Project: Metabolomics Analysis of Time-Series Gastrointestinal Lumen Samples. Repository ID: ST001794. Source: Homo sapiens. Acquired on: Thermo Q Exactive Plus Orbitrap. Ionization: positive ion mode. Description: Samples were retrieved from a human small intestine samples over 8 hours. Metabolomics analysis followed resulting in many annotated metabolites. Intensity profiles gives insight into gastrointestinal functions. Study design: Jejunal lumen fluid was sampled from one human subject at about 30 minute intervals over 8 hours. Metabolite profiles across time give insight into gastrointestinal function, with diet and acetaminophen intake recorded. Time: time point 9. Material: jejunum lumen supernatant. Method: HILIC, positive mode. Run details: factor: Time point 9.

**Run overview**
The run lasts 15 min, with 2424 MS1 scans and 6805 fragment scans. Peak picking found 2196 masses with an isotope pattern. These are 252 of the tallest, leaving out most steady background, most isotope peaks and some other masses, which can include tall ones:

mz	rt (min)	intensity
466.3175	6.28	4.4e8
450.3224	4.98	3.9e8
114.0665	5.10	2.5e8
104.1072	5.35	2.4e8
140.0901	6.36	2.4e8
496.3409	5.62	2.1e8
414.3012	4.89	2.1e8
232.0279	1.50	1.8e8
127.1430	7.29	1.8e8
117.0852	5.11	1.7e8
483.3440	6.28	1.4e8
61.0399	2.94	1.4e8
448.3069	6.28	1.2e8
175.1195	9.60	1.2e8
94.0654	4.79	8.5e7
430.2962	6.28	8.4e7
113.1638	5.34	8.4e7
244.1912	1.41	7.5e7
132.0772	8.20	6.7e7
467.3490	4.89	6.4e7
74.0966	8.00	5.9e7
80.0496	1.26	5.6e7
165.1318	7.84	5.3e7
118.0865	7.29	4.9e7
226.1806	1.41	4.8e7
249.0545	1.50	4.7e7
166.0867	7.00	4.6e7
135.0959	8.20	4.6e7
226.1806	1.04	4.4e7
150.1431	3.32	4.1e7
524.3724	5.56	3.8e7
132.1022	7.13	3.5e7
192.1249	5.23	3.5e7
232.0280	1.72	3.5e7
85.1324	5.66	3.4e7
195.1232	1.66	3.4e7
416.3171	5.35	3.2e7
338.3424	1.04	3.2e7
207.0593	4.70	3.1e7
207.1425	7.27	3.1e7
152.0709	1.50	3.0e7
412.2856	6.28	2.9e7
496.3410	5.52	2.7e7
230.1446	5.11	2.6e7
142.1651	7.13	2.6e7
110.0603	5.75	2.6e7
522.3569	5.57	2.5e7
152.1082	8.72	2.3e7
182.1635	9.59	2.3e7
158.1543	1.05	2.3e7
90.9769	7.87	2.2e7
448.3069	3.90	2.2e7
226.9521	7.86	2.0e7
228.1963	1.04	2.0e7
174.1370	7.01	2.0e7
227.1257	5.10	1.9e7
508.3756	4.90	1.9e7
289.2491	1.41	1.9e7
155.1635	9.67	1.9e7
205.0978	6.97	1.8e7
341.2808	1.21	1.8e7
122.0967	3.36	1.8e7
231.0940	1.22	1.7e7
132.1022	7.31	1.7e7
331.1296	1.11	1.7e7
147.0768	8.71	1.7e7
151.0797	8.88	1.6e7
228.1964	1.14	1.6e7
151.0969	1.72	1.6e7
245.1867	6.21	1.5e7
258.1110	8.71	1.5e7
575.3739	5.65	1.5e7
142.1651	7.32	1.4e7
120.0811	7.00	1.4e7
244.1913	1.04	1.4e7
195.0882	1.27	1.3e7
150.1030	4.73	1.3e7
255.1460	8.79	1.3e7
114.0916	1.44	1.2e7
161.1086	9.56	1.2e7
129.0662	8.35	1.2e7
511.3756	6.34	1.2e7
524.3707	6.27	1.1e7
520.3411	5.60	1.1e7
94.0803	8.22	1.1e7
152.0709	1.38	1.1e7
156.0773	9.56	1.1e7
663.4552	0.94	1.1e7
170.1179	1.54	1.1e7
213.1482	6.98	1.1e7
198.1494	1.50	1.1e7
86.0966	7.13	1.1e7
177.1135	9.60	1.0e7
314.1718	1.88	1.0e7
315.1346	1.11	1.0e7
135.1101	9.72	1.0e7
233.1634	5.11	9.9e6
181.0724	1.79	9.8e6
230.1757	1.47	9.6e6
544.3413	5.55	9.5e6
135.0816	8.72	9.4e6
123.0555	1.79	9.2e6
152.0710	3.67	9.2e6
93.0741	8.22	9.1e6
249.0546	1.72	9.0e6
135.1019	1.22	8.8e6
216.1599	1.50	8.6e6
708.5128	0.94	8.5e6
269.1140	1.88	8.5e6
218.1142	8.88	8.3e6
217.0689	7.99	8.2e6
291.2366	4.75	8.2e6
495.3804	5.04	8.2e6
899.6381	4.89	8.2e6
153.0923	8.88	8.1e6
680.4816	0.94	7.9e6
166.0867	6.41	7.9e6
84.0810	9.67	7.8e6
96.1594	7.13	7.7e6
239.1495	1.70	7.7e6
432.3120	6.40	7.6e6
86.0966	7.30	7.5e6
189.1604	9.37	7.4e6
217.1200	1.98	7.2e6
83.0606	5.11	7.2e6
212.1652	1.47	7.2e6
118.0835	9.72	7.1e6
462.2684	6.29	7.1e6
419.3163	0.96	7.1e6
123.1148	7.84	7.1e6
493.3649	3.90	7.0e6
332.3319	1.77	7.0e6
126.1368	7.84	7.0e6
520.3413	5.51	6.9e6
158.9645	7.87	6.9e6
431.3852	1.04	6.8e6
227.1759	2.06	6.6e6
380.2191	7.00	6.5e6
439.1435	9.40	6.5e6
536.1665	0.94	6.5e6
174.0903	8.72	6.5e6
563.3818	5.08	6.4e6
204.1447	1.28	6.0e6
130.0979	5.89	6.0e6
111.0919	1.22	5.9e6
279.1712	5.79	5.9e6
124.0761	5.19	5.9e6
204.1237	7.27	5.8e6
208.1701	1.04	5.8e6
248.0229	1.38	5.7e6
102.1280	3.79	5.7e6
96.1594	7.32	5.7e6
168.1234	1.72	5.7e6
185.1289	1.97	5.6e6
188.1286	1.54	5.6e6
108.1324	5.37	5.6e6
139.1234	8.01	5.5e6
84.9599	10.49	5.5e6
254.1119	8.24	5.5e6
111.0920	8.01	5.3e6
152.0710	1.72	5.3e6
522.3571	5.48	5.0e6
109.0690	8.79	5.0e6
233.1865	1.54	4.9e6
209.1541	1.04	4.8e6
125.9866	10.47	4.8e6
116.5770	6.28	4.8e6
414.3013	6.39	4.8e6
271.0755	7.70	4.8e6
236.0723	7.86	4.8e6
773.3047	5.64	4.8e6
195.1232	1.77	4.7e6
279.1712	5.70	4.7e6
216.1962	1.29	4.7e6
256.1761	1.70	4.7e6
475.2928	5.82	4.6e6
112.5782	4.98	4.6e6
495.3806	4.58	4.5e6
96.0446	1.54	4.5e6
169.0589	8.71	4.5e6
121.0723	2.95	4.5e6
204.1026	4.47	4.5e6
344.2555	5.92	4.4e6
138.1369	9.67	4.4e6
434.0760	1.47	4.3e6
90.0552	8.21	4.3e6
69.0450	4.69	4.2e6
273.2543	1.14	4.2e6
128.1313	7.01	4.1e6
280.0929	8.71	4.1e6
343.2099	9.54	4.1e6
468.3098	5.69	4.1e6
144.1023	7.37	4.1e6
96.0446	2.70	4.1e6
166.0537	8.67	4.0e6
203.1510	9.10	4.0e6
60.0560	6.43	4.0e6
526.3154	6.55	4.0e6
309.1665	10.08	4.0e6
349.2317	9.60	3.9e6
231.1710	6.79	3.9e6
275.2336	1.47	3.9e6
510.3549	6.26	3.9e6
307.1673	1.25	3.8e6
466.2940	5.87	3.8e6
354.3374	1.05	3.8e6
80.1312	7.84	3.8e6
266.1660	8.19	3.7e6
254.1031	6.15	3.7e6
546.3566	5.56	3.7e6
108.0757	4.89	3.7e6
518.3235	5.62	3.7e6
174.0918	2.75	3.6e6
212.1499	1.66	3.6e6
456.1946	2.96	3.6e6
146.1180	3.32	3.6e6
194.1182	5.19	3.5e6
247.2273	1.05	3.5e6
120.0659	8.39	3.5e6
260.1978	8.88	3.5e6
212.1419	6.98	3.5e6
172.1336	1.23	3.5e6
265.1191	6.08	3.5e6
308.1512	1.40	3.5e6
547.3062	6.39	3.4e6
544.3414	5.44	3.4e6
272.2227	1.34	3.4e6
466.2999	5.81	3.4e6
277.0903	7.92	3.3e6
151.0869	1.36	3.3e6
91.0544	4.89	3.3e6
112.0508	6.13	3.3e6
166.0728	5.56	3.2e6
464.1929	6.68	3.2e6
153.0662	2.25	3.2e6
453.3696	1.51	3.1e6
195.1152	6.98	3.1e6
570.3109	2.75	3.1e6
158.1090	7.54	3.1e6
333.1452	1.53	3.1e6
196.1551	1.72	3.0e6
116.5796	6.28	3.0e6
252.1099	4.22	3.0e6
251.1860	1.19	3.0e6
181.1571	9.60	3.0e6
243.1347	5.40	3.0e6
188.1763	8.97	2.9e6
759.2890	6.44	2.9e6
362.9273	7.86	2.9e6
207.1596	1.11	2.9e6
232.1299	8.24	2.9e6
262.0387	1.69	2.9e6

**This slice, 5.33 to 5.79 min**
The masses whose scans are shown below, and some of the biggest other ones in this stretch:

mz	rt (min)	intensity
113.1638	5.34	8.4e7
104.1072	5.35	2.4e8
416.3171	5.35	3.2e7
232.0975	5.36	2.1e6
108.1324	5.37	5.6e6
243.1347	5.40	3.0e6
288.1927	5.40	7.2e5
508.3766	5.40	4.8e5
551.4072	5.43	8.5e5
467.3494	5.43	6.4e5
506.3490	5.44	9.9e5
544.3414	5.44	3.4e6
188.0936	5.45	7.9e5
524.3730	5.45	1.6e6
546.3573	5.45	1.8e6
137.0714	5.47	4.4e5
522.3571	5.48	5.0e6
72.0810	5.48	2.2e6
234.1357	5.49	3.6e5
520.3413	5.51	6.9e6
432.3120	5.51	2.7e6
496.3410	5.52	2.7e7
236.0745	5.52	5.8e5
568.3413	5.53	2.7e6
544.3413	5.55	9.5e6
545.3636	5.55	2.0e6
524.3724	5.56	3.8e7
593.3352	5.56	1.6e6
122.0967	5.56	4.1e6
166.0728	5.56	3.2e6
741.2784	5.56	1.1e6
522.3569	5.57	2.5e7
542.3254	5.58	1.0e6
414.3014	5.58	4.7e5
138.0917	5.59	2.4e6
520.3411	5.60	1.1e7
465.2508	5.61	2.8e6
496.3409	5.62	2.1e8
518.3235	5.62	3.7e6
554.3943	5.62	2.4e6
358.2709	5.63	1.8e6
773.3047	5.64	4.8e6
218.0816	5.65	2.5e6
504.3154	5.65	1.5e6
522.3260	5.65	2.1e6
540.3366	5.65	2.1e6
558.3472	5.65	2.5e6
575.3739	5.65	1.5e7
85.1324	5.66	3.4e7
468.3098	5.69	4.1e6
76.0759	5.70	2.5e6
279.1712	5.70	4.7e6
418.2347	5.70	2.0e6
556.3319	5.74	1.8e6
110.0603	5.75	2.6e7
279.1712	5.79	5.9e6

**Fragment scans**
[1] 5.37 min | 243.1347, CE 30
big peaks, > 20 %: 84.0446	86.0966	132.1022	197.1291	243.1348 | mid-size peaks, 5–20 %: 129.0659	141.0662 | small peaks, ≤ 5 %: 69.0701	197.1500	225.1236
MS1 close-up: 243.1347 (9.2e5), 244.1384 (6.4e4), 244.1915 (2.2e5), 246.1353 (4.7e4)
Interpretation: Peaks explained: 225.1236 C11H17N2O3+, 197.1291 C10H17N2O2+, 132.1022 C6H14NO2+, 129.0659 C5H9N2O2+, 86.0966 C5H12N+, 84.0446 C4H6NO+. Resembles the [M+H]+ spectrum of Pyroglutamylvaline (CC(C)C(NC(=O)C1CCC(=O)N1)C(=O)O, m/z 229.1183); the precursor differs by +CH2. Formula C11H18N2O4, [M+H]+. Likely change: one more CH2 (methylated form or homolog). The link is tentative.

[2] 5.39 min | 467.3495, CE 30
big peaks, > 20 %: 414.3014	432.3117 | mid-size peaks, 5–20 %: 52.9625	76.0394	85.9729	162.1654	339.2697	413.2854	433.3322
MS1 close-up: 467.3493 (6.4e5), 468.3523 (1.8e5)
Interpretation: Assigned product ions: 432.3117 C26H42NO4+, 414.3014 C26H40NO3+, 339.2697 C24H35O+, 76.0394 C2H6NO2+. C26H47N2O5+; most likely C26H43NO5 as [M+NH4]+. No structure assigned. Estimated probability 0.94. Likely class: Steroids and steroid derivatives.
Chance of each structure for C26H43NO5 [M+NH4]+: Glycohyodeoxycholic acid, CC(CCC(=O)NCC(=O)O)C1CCC2C3CC(O)C4CC(O)CCC4(C)C3CCC12C (10%); Glycoursodeoxycholic acid, CC(CCC(=O)NCC(=O)O)C1CCC2C3C(O)CC4CC(O)CCC4(C)C3CCC12C (9%); glycodeoxycholic acid, CC(CCC(=O)NCC(=O)O)C1CCC2C3CCC4CC(O)CCC4(C)C3CC(O)C12C (7%); something else (74%)

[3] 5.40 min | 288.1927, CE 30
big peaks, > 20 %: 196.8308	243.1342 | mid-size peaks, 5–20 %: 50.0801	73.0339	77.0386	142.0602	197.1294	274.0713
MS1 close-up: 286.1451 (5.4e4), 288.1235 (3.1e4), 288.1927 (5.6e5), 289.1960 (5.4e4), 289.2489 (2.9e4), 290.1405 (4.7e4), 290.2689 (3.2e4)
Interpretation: Losses from the precursor: C2H7N to 243.1342, C3H9NO2 to 197.1294. The ion is C13H26N3O4+. A better scan would help confirm this.

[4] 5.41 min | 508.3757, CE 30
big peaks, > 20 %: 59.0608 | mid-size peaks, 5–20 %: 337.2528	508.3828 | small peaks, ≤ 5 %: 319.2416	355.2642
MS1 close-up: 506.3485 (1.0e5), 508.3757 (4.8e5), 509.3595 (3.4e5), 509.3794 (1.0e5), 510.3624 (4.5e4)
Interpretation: The ion is C28H50N3O5+. This ion alone may not settle the call. Estimated probability 0.93.

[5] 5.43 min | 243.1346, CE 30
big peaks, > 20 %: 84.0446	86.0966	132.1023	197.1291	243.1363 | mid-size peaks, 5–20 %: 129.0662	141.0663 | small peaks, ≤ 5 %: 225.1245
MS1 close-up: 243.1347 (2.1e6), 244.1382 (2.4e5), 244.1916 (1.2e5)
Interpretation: The ion is C11H19N2O4+. Estimated probability 1.00.

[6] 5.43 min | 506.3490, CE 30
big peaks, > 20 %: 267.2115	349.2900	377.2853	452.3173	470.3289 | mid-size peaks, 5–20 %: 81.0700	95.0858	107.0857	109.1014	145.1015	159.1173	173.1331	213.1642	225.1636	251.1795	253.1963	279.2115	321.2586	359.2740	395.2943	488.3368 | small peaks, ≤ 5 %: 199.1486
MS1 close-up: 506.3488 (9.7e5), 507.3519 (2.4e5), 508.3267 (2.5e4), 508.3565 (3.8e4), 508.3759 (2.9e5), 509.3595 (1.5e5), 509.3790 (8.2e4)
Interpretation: Assigned ions: 470.3289 C29H44NO4+, 452.3173 C29H42NO3+, 377.2853 C27H37O+, 349.2900 C26H37+, 267.2115 C20H27+, 251.1795 C19H23+. C29H48NO6+; most likely C29H47NO6 as [M+H]+. No structure assigned. Estimated probability 0.88.

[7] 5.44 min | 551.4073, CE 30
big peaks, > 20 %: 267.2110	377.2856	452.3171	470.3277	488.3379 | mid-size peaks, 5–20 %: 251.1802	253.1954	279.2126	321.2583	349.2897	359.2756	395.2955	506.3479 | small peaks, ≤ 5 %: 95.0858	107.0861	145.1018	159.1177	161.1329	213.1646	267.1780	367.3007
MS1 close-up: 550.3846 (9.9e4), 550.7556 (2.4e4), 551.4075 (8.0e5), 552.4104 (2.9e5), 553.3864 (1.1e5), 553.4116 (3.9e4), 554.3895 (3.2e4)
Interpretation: C31H55N2O6+; most likely C31H51NO6 as [M+NH4]+. No structure assigned. Estimated probability 0.74.

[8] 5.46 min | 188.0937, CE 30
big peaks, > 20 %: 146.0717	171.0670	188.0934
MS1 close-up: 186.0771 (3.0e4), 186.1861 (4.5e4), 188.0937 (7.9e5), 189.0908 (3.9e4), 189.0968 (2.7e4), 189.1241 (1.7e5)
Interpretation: Losses from the precursor: NH3 to 171.0670. Assigned ions: 171.0670 C9H7N4+, 146.0717 C8H8N3+. C9H10N5+; most likely C9H9N5 as [M+H]+. No structure assigned. Estimated probability 0.88.
Chance of each structure for C9H9N5 [M+H]+: 2-phthalazin-1-ylguanidine, NC(N)=Nc1nncc2ccccc12 (12%); 5-(2-amino-3-pyridinyl)pyrimidin-2-amine, Nc1ncc(-c2cccnc2N)cn1 (6%); 2-quinazolin-4-ylguanidine, NC(N)=Nc1ncnc2ccccc12 (3%); something else (79%)

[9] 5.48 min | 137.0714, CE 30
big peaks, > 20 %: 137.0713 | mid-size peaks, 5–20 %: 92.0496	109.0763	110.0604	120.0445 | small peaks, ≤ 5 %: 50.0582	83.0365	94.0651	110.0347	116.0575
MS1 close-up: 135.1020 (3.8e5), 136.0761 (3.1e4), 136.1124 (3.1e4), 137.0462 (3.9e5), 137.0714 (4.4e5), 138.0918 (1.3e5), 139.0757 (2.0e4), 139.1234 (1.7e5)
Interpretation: The ion is C7H9N2O+. Estimated probability 1.00.

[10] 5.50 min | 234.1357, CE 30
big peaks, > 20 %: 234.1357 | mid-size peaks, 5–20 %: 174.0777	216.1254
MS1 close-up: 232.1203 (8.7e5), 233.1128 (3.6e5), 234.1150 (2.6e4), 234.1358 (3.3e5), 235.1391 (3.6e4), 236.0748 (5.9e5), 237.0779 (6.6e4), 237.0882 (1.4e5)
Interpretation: Losses from the precursor: H2O to 216.1254. C11H16N5O+; most likely C11H15N5O as [M+H]+. No structure assigned. Estimated probability 0.83.

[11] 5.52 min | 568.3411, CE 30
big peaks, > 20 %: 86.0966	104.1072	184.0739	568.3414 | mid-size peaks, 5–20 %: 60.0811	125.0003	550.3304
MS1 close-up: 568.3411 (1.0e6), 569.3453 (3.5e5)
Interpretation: Lipid: LPC 22:6 (C30H50NO7P, [M+H]+). The chain is known only by its carbons and double bonds.

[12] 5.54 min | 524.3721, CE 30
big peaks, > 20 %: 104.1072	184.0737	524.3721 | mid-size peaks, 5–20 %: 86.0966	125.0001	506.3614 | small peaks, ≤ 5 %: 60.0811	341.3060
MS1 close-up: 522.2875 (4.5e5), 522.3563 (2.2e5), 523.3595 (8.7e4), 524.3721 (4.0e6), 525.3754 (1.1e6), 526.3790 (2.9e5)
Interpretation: [M+H]+ of LPC 18:0, C26H54NO7P (rule-based lipid annotation).

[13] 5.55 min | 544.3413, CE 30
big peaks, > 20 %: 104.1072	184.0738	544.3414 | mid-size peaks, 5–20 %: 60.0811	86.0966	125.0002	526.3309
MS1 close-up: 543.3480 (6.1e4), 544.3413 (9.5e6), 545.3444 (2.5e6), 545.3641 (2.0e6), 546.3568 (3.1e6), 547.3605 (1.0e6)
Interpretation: LPC 20:4, C28H50NO7P, [M+H]+; lysophosphatidylcholine by its class-specific fragments. The chain is known only by its carbons and double bonds.

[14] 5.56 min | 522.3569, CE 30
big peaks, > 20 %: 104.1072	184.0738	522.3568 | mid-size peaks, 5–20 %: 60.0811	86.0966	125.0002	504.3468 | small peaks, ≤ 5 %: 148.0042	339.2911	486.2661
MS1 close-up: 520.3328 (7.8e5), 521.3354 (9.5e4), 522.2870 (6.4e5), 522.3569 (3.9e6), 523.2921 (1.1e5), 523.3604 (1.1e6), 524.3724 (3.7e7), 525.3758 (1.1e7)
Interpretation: Peaks explained: 504.3468 C26H51NO6P+, 184.0738 C5H15NO4P+, 104.1072 C5H14NO+, 86.0966 C5H12N+. lysophosphatidylcholine; LPC 18:1; C26H52NO7P; [M+H]+. Double-bond position and branching are not determined.

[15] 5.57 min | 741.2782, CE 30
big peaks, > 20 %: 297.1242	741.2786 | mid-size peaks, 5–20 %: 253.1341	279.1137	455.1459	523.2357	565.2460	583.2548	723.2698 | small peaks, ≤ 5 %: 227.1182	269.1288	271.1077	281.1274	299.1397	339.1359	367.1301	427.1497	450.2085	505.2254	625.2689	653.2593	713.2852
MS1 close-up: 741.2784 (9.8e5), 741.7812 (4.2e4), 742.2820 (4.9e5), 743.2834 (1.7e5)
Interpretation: Losses from the precursor: C6H8O6 to 565.2460. Candidate ion formulas, none certain: C36H45ClF3N2O9+ 0.78; C39H41N4O11+ 0.21. If right, neutral C36H44ClF3N2O9, [M+H]+. Assuming C36H45ClF3N2O9+: peaks explained: 723.2698 C36H43ClF3N2O8+, 253.1341 C16H17N2O+. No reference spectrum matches.

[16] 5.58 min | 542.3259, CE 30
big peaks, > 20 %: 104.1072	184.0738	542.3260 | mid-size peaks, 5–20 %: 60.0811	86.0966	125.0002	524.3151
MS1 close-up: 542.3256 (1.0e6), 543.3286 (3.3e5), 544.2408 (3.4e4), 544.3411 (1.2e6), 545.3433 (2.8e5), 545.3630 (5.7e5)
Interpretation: Likely the lipid LPC 20:5 (C28H48NO7P, [M+H]+). Estimated probability 0.82.

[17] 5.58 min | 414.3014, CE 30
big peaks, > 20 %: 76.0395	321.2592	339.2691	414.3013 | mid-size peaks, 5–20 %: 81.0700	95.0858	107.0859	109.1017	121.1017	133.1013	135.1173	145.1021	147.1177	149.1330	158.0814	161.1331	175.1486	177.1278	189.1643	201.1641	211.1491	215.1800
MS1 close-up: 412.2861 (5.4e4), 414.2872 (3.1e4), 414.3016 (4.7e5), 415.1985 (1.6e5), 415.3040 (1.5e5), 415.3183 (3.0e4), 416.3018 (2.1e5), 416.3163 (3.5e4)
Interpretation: Assigned ions: 339.2691 C24H35O+, 76.0395 C2H6NO2+. The ion is C26H40NO3+. Estimated probability 1.00. Likely class: Steroids and steroid derivatives.

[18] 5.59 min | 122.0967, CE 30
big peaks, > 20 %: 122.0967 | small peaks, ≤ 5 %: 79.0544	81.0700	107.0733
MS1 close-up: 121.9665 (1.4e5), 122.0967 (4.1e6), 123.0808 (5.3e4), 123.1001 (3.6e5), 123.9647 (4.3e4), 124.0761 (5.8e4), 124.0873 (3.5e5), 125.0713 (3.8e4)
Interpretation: The ion is C8H12N+. Estimated probability 1.00.

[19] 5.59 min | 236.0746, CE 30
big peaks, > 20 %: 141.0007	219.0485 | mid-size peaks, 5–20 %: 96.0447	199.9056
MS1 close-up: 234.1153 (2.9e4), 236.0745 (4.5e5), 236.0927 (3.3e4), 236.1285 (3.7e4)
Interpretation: Assigned product ions: 219.0485 C12H11O2S+, 141.0007 C6H5O2S+. [M+NH4]+ of C12H10O2S: Diphenylsulfone, O=S(=O)(c1ccccc1)c1ccccc1, or an isomer much like it. Estimated probability 0.94.
Chance of each structure for C12H10O2S [M+NH4]+: Diphenylsulfone, O=S(=O)(c1ccccc1)c1ccccc1 (48%); something else (52%)

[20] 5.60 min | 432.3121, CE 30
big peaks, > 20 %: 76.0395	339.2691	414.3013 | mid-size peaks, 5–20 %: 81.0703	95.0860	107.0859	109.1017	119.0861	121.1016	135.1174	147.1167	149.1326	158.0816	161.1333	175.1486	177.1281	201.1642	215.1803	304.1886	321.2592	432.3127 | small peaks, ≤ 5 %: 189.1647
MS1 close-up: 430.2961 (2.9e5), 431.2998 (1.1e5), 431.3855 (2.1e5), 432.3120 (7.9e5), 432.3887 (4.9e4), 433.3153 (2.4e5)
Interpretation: C26H43NO5, seen as [M+H-H2O]+. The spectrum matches Glycoursodeoxycholic acid, CC(CCC(=O)NCC(=O)O)C1CCC2C3C(O)CC4CC(O)CCC4(C)C3CCC12C (MSI level 2). Class: Lipids and lipid-like molecules / Steroids and steroid derivatives.

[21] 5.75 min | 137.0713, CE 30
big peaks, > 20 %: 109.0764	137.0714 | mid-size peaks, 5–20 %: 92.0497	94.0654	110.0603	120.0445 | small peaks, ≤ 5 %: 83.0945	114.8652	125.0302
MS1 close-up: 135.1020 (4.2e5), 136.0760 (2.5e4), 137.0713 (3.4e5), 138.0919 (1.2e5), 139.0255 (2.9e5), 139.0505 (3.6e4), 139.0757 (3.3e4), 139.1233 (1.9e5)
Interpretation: Fragments: 120.0445 C7H6NO+, 110.0603 C6H8NO+, 109.0764 C6H9N2+, 94.0654 C6H8N+, 92.0497 C6H6N+. The ion is C7H9N2O+. Estimated probability 1.00.

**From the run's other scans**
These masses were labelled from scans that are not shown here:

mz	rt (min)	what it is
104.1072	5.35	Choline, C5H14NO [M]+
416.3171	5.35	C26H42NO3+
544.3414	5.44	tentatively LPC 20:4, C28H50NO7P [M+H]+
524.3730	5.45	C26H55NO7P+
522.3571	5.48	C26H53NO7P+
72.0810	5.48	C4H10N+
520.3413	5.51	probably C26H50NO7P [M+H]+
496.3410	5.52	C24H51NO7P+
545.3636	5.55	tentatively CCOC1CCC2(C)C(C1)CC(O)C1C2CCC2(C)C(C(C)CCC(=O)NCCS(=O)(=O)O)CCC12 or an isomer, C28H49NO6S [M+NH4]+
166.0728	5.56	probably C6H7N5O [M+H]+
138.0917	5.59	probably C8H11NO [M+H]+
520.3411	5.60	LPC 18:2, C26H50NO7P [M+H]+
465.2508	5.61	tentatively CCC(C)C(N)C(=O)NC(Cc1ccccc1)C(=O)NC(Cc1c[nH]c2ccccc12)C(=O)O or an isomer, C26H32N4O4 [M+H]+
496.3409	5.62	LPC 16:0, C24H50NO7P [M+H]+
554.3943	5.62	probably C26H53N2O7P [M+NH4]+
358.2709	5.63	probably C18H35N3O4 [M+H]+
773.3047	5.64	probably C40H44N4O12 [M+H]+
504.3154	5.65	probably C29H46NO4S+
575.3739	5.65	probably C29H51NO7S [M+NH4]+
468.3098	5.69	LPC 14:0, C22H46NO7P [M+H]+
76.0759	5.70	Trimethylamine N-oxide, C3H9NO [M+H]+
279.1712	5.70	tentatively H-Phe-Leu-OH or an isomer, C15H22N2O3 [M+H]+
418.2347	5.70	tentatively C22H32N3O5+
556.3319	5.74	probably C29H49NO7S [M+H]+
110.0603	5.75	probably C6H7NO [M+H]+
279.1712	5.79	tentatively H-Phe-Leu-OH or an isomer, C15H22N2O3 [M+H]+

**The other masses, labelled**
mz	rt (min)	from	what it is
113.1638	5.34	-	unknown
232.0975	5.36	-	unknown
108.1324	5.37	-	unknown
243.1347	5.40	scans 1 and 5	probably C11H18N2O4 [M+H]+
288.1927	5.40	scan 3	probably C13H26N3O4+
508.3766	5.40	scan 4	probably C28H50N3O5+
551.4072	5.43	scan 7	probably C31H51NO6 [M+NH4]+
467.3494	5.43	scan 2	probably C26H43NO5 [M+NH4]+
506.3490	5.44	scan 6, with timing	C29H48NO6+, probably an in-source fragment of the molecule that gives 551.4072 (C31H51NO6)
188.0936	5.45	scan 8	probably C9H9N5 [M+H]+
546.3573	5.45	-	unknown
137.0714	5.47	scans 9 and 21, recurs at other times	C7H9N2O+ (perhaps background, or a peak's tail)
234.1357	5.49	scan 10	probably C11H15N5O [M+H]+
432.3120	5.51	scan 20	putatively Glycoursodeoxycholic acid, C26H43NO5 [M+H-H2O]+
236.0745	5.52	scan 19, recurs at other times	Diphenylsulfone or an isomer, C12H10O2S [M+NH4]+, usually a lab contaminant (perhaps background, or a peak's tail)
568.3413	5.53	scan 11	LPC 22:6, C30H50NO7P [M+H]+
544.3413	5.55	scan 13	LPC 20:4, C28H50NO7P [M+H]+
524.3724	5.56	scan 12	LPC 18:0, C26H54NO7P [M+H]+
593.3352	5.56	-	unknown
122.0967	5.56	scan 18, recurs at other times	C8H12N+ (perhaps background, or a peak's tail)
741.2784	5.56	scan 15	unknown
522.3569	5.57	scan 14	LPC 18:1, C26H52NO7P [M+H]+
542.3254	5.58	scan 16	likely LPC 20:5, C28H48NO7P [M+H]+
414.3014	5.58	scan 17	C26H40NO3+
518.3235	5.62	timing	probably [M+Na]+ of the molecule that gives 496.3409 (LPC 16:0)
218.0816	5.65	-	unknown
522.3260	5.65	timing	probably [M+H-2H2O]+ of the molecule that gives 575.3739 (C29H51NO7S)
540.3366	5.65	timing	probably [M+H-H2O]+ of the molecule that gives 575.3739 (C29H51NO7S)
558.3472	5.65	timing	probably [M+H]+ of the molecule that gives 575.3739 (C29H51NO7S)
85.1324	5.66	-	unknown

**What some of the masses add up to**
- At 5.43 min, 2 masses probably come from one molecule, C31H51NO6: 551.4072 [M+NH4]+ and 506.3490 fragment.
- At 5.62 min, 2 masses probably come from one molecule, LPC 16:0 (C24H50NO7P): 496.3409 [M+H]+ and 518.3235 [M+Na]+.
- At 5.65 min, 4 masses probably come from one molecule, C29H51NO7S: 575.3739 [M+NH4]+, 558.3472 [M+H]+, 540.3366 [M+H-H2O]+ and 522.3260 [M+H-2H2O]+.